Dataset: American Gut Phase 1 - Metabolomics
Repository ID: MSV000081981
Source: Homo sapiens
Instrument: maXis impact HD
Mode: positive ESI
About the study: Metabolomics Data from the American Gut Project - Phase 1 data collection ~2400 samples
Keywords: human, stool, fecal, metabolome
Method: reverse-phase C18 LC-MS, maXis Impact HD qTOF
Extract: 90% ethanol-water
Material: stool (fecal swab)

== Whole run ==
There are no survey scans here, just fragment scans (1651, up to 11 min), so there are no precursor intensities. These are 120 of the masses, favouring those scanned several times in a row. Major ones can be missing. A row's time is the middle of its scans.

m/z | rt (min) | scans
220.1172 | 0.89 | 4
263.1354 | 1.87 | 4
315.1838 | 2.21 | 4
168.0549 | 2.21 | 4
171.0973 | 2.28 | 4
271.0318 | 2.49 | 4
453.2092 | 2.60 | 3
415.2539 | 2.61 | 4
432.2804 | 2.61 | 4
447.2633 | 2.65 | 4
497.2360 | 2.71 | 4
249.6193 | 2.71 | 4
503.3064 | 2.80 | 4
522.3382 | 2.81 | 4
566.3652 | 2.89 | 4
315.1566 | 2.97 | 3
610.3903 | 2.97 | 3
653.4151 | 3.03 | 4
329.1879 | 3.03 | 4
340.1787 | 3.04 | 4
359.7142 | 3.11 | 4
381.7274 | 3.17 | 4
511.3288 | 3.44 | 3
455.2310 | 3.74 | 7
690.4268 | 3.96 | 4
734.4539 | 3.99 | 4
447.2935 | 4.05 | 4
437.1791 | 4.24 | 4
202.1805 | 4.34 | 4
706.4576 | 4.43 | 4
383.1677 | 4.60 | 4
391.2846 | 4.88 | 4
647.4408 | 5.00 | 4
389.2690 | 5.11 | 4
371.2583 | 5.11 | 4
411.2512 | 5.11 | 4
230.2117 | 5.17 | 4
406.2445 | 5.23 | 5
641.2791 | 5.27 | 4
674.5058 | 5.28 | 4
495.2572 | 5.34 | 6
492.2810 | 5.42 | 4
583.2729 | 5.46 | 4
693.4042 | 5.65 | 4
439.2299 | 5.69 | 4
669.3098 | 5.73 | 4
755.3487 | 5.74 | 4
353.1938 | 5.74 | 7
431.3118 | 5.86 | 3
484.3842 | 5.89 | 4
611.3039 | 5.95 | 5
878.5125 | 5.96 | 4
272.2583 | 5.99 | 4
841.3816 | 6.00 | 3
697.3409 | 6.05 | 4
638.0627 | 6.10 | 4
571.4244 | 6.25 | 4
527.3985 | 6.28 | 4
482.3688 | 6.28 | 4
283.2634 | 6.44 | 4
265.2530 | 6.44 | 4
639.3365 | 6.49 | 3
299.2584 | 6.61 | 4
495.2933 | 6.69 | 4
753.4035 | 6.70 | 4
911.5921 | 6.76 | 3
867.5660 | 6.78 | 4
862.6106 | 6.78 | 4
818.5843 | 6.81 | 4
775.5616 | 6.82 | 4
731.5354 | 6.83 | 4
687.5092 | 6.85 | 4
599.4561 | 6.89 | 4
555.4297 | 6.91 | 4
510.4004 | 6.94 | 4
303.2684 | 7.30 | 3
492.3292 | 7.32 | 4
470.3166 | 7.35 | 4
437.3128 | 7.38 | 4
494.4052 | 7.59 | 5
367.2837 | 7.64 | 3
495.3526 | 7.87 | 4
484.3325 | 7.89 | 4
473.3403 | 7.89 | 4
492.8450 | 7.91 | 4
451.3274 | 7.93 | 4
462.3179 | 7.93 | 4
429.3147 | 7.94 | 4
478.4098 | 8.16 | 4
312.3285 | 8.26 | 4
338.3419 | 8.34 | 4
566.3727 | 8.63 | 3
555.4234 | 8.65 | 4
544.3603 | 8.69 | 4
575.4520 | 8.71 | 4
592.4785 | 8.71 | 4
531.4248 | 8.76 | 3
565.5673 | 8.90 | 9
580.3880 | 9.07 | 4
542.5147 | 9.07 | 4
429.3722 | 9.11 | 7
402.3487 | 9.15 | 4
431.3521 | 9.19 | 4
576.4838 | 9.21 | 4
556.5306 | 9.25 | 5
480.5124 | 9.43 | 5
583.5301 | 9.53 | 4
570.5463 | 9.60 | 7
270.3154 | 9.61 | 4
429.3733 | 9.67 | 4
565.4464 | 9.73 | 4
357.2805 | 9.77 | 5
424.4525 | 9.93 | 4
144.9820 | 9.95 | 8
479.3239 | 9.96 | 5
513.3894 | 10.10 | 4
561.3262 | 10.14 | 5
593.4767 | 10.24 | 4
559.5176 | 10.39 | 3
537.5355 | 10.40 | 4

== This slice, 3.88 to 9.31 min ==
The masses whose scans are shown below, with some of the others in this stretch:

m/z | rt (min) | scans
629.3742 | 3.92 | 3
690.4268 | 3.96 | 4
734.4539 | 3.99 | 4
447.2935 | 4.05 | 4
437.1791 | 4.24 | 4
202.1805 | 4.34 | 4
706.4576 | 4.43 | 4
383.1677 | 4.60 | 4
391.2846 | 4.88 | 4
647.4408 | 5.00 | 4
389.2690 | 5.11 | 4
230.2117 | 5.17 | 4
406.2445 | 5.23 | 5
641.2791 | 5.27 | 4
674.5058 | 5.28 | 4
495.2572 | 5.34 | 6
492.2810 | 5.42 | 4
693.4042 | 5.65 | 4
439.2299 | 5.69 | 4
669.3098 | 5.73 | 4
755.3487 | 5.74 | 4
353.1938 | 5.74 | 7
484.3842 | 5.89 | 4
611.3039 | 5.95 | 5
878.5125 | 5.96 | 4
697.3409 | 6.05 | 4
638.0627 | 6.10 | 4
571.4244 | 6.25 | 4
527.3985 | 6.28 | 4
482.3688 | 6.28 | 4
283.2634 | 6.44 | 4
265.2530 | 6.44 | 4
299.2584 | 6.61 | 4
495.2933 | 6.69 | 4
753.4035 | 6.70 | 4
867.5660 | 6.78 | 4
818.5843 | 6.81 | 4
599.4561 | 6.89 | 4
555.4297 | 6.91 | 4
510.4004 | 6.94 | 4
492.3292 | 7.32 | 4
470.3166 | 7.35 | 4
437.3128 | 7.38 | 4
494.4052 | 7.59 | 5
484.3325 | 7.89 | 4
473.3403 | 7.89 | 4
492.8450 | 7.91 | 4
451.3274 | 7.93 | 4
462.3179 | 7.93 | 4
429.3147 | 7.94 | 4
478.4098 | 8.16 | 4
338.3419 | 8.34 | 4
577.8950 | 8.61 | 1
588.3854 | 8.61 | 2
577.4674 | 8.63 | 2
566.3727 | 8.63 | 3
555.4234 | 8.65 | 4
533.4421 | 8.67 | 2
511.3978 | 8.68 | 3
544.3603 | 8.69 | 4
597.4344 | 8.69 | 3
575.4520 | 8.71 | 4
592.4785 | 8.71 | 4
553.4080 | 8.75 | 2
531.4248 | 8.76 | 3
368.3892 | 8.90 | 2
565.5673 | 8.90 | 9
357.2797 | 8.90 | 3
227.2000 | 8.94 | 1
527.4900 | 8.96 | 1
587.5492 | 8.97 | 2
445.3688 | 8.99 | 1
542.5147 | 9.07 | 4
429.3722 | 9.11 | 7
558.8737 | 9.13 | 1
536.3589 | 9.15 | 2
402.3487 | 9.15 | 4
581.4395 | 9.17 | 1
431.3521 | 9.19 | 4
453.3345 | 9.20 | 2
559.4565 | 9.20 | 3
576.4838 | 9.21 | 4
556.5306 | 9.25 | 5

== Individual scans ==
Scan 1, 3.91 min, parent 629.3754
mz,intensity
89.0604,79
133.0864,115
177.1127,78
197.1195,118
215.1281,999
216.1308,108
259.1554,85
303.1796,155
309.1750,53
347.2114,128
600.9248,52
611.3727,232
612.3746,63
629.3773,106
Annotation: C29H57O14+; most likely C29H56O14 as [M+H]+. No structure assigned. This scan alone may not settle the call. (p = 0.75).
Possible structures for C29H56O14 [M+H]+ (probability): C#CCOCCOCCOCCOCCOCCOCCOCCOCCOCCOCCOCCOCCOCCO 35%; other 65%
Peak assignments: 89.0604 C4H9O2+; 215.1281 C11H19O4+; 303.1796 C15H27O6+; 629.3773 precursor

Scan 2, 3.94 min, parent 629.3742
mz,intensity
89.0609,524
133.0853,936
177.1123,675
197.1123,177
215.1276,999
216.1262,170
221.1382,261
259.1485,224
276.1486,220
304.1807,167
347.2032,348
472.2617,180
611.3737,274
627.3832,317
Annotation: C29H57O14+; most likely C29H56O14 as [M+H]+. No structure assigned.

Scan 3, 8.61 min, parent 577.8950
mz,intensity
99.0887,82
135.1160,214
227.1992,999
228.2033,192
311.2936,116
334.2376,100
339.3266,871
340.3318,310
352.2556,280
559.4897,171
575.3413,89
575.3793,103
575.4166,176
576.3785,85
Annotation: By mass alone: 135.1160 C10H15+. No formula scored well. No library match.

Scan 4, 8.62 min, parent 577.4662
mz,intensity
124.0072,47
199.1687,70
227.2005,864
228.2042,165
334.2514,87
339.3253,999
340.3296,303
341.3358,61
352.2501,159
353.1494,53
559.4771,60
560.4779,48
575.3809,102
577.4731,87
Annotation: Best ion formula, uncertain: C32H65O8+. This scan alone may not settle the call. (p = 0.79).
Peak assignments: 199.1687 C12H23O2+; 227.2005 C14H27O2+; 339.3253 C22H43O2+; 577.4731 precursor

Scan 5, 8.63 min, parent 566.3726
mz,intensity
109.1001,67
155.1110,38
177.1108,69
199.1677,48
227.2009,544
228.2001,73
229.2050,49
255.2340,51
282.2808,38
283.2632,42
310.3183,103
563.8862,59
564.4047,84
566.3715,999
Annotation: By mass alone: 109.1001 C8H13+. No formula scored well. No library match.

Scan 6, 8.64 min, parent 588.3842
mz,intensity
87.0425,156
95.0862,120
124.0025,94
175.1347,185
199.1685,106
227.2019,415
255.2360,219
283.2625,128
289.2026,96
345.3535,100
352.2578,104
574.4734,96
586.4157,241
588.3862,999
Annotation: By mass alone: 95.0862 C7H11+. No formula scored well. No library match.

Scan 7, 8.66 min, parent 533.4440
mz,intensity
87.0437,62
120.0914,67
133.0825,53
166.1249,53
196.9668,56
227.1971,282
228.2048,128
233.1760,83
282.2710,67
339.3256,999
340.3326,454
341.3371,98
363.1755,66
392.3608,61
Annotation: C30H61O7+; most likely C30H60O7 as [M+H]+. No structure assigned. This scan alone may not settle the call. (p = 0.70).
Peak assignments: 87.0437 C4H7O2+; 339.3256 C22H43O2+ loss of C8H18O5

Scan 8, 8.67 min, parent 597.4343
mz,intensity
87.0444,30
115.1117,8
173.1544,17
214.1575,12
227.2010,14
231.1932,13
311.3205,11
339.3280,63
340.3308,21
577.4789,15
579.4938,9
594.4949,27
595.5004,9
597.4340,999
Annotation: Best ion formula, uncertain: C32H62NaO8+. This ion alone may not settle the call.

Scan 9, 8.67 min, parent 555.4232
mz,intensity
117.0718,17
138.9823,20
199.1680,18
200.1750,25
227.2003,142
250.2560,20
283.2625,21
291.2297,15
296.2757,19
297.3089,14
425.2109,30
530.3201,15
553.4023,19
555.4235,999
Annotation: Comes out with scan 7, and together they fit one molecule, C30H60O7, as [M+H]+ there and [M+Na]+ here. That would make the ion C30H60NaO7+.
Peak assignments: 199.1680 C12H23O2+; 227.2003 C14H27O2+; 283.2625 C18H35O2+; 555.4235 precursor

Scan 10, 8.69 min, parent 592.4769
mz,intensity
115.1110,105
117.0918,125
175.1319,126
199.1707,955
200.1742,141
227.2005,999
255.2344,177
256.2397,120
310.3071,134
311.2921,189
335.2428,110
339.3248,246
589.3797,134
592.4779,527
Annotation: Best ion formula, uncertain: C32H66NO8+. (p = 0.64).
Peak assignments: 115.1110 C7H15O+; 175.1319 C9H19O3+; 227.2005 C14H27O2+; 311.2921 C20H39O2+; 335.2428 C17H35O6+; 339.3248 C22H43O2+; 592.4779 precursor

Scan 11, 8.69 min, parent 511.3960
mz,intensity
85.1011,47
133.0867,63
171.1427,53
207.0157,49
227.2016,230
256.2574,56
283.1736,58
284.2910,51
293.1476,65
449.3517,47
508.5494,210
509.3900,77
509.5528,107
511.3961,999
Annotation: Best ion formula, uncertain: C28H56NaO6+. This scan alone may not settle the call.

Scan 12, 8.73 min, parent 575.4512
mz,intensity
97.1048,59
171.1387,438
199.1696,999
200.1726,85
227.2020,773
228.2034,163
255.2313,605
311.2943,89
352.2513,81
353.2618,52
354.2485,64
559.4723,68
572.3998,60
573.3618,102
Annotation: Best ion formula, uncertain: C32H63O8+. This scan alone may not settle the call. (p = 0.79).
Peak assignments: 199.1696 C12H23O2+; 255.2313 C16H31O2+; 311.2943 C20H39O2+

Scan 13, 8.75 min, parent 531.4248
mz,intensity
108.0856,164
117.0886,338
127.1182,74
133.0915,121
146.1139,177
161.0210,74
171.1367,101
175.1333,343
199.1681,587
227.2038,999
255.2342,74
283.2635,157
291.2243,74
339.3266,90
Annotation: Best ion formula, uncertain: C30H59O7+. Some main peaks are unassigned, so the spectrum may be mixed.

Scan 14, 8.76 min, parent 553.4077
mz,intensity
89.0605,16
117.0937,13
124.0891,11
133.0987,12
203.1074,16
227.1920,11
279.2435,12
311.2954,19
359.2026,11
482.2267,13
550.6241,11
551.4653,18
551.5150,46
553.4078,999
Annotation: Best ion formula, uncertain: C30H58NaO7+. This scan alone may not settle the call.

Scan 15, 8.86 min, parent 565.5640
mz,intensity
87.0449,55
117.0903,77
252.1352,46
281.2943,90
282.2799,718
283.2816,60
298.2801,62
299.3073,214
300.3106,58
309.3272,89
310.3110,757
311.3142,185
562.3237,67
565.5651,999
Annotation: Likely N-[2-(hexadecanoylamino)ethyl]octadecanamide, CCCCCCCCCCCCCCCCCC(=O)NCCNC(=O)CCCCCCCCCCCCCCC or a close isomer (C36H72N2O2, [M+H]+). (p = 0.73). Likely class: Fatty Acyls. This scan alone may not settle the call.
Peak assignments: 117.0903 C6H13O2+; 281.2943 C18H37N2+; 282.2799 C18H36NO+; 309.3272 C20H41N2+; 310.3110 C20H40NO+; 565.5651 precursor

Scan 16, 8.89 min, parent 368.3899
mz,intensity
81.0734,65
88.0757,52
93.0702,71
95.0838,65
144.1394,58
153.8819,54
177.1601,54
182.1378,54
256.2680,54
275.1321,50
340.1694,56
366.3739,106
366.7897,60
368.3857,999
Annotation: Best ion formula, uncertain: C24H50NO+. This scan alone may not settle the call.

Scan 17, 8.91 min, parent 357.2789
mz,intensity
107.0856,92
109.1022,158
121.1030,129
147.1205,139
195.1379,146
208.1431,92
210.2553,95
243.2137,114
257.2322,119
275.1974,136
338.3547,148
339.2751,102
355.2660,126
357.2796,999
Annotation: Best ion formula, uncertain: C24H37O2+.

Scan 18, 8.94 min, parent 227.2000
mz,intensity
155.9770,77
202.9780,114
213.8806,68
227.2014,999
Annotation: Best ion formula, uncertain: C14H27O2+.

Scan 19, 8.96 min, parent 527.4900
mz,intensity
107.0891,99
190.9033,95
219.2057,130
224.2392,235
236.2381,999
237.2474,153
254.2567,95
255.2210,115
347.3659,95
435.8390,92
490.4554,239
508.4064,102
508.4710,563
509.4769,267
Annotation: Tentative formulas, best first: C35H63N2O+, score 0.49; C30H63N4O3+, score 0.08. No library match.

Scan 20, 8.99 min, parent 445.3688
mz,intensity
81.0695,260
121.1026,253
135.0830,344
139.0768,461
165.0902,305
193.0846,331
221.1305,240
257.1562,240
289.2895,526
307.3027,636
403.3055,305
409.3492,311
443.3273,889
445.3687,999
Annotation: Best ion formula, uncertain: C29H49O3+. This scan alone may not settle the call.

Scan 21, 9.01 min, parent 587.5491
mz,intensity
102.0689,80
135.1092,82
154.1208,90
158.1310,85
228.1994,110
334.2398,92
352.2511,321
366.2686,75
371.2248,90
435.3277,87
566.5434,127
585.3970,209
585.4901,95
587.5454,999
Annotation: Elutes with scan 15, and the two masses fit one molecule, C36H72N2O2, as [M+H]+ there and [M+Na]+ here. So this ion is probably C36H72N2NaO2+.

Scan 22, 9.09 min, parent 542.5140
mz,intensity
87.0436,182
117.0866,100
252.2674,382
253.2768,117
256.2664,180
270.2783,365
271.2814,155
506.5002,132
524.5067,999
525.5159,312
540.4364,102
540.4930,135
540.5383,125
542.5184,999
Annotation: By mass alone: 87.0436 C4H7O2+. No formula scored well. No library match.

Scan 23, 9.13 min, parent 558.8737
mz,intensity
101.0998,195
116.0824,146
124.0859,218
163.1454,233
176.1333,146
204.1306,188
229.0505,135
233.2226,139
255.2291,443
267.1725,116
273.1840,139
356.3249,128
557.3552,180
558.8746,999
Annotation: By mass alone: 124.0859 C6H10N3+. No formula scored well. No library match.

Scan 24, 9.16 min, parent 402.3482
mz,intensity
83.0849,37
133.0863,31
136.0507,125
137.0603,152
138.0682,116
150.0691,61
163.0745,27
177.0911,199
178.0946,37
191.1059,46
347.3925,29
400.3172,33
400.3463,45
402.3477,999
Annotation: By mass alone: 137.0603 C8H9O2+, 83.0849 C6H11+. No formula scored well. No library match.

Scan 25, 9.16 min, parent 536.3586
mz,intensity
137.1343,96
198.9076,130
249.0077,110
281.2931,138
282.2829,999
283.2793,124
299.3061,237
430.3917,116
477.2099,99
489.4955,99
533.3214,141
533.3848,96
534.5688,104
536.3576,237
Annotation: No formula scored well. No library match.

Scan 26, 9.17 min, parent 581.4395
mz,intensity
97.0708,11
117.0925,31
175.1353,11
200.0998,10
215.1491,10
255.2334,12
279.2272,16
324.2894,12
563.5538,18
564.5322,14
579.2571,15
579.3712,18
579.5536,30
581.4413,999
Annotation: Best ion formula, uncertain: C32H62NaO7+. This ion alone may not settle the call.

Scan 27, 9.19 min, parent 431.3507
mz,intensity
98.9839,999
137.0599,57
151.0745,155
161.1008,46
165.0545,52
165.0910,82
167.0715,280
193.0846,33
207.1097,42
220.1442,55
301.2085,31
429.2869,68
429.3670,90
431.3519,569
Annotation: Best ion formula, uncertain: C28H47O3+. This scan alone may not settle the call.

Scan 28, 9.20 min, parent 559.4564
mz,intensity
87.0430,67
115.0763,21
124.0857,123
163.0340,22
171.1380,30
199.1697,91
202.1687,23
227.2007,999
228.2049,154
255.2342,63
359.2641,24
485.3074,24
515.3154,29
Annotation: Composition C32H63O7+; not identified further. This scan alone may not settle the call. (p = 0.96).
Peak assignments: 87.0430 C4H7O2+; 199.1697 C12H23O2+; 227.2007 C14H27O2+

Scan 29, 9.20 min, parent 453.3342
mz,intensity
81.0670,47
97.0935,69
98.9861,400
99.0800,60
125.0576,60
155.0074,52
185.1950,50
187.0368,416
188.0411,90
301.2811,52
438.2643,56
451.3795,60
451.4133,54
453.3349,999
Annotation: Best ion formula, uncertain: C30H45O3+. This scan alone may not settle the call.

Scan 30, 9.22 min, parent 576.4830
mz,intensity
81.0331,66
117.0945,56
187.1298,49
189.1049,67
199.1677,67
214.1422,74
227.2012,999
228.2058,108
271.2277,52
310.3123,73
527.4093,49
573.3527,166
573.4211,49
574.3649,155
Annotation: Best ion formula, uncertain: C32H66NO7+. (p = 0.59).
Peak assignments: 81.0331 C5H5O+; 199.1677 C12H23O2+; 214.1422 C11H20NO3+; 227.2012 C14H27O2+; 271.2277 C16H31O3+

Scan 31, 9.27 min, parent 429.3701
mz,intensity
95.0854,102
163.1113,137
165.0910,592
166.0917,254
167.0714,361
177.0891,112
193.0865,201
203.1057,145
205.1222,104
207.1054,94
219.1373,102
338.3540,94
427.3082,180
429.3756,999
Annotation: By mass alone: 95.0854 C7H11+. No formula scored well. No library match.

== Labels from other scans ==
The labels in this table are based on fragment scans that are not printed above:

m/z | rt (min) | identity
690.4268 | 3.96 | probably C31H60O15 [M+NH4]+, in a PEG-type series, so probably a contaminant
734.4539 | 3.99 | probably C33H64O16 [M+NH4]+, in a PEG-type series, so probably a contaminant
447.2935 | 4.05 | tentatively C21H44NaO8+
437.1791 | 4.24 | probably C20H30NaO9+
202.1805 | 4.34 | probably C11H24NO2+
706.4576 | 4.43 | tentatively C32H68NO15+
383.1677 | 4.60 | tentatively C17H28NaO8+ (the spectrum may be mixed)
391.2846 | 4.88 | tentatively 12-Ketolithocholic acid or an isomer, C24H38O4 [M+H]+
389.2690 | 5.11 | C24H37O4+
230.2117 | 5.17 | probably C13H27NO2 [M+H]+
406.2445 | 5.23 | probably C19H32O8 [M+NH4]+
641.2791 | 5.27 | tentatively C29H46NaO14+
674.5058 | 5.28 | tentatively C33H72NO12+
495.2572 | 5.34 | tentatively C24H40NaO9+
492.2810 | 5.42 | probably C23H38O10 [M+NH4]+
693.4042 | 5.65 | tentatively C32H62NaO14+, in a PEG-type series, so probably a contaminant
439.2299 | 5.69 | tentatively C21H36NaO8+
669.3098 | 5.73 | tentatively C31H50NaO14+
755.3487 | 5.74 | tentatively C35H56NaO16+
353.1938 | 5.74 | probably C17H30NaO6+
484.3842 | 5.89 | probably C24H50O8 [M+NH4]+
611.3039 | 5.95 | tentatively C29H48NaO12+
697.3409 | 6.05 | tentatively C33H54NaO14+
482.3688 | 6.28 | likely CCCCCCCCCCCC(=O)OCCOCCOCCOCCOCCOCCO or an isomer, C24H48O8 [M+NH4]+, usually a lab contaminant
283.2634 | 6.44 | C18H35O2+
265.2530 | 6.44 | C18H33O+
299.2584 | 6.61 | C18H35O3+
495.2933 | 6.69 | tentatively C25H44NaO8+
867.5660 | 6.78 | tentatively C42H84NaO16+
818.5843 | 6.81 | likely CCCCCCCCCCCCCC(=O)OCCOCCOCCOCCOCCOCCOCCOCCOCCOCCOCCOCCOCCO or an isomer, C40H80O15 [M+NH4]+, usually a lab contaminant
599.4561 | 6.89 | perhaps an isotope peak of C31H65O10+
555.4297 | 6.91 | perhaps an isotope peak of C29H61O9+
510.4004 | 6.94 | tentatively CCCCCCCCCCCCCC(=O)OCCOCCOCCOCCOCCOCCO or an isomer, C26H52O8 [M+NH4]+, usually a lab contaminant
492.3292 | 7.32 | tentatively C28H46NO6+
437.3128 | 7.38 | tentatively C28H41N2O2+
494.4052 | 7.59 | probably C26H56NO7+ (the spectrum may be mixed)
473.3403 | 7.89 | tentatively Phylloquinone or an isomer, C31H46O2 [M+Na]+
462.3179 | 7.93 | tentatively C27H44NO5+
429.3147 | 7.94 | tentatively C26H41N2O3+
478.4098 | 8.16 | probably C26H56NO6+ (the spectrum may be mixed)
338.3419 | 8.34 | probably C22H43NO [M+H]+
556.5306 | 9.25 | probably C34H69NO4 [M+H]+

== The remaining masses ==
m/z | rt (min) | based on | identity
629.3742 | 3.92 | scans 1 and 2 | probably C29H56O14 [M+H]+, in a PEG-type series, so probably a contaminant
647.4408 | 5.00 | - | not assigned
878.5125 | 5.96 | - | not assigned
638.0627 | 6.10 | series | probably a PEG-type polymer or detergent, one of a series 44.026 Da apart in neutral mass
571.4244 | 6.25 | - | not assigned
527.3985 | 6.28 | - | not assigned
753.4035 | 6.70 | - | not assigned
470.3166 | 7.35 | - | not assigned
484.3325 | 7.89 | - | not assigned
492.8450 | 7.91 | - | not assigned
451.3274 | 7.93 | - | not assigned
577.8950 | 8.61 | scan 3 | not assigned
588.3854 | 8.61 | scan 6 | not assigned
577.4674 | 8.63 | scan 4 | tentatively C32H65O8+
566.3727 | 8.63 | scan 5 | not assigned
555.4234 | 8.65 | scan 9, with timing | probably [M+Na]+ of the molecule that gives 533.4421 (C30H60O7)
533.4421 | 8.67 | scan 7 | probably C30H60O7 [M+H]+
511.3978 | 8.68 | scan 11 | tentatively C28H56NaO6+
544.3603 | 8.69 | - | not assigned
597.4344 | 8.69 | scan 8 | tentatively C32H62NaO8+
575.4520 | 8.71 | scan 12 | tentatively C32H63O8+
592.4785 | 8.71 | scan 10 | tentatively C32H66NO8+
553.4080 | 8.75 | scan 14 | tentatively C30H58NaO7+
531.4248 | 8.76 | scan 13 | tentatively C30H59O7+ (the spectrum may be mixed)
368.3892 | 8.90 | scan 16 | tentatively C24H50NO+
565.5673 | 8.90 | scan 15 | likely N-[2-(hexadecanoylamino)ethyl]octadecanamide or an isomer, C36H72N2O2 [M+H]+, usually a lab contaminant
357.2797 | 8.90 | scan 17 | tentatively C24H37O2+
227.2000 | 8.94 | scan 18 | tentatively C14H27O2+
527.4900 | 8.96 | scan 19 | not assigned
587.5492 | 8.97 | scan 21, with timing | probably [M+Na]+ of the molecule that gives 565.5673 (likely N-[2-(hexadecanoylamino)ethyl]octadecanamide or an isomer), usually a lab contaminant
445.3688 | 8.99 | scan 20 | tentatively C29H49O3+
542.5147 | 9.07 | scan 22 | not assigned
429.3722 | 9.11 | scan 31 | not assigned
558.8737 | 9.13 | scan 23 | not assigned
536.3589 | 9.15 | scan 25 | not assigned
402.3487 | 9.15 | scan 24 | not assigned
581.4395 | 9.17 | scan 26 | tentatively C32H62NaO7+
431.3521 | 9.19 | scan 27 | tentatively C28H47O3+
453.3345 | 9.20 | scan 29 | tentatively C30H45O3+
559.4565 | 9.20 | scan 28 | probably C32H63O7+
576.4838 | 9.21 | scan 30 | tentatively C32H66NO7+

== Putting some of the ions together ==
- At 8.67 min, 2 masses probably come from one molecule, C30H60O7: 533.4421 [M+H]+ and 555.4234 [M+Na]+.
- At 8.90 min, 2 masses probably come from one molecule, likely N-[2-(hexadecanoylamino)ethyl]octadecanamide or an isomer (C36H72N2O2), usually a lab contaminant: 565.5673 [M+H]+ and 587.5492 [M+Na]+.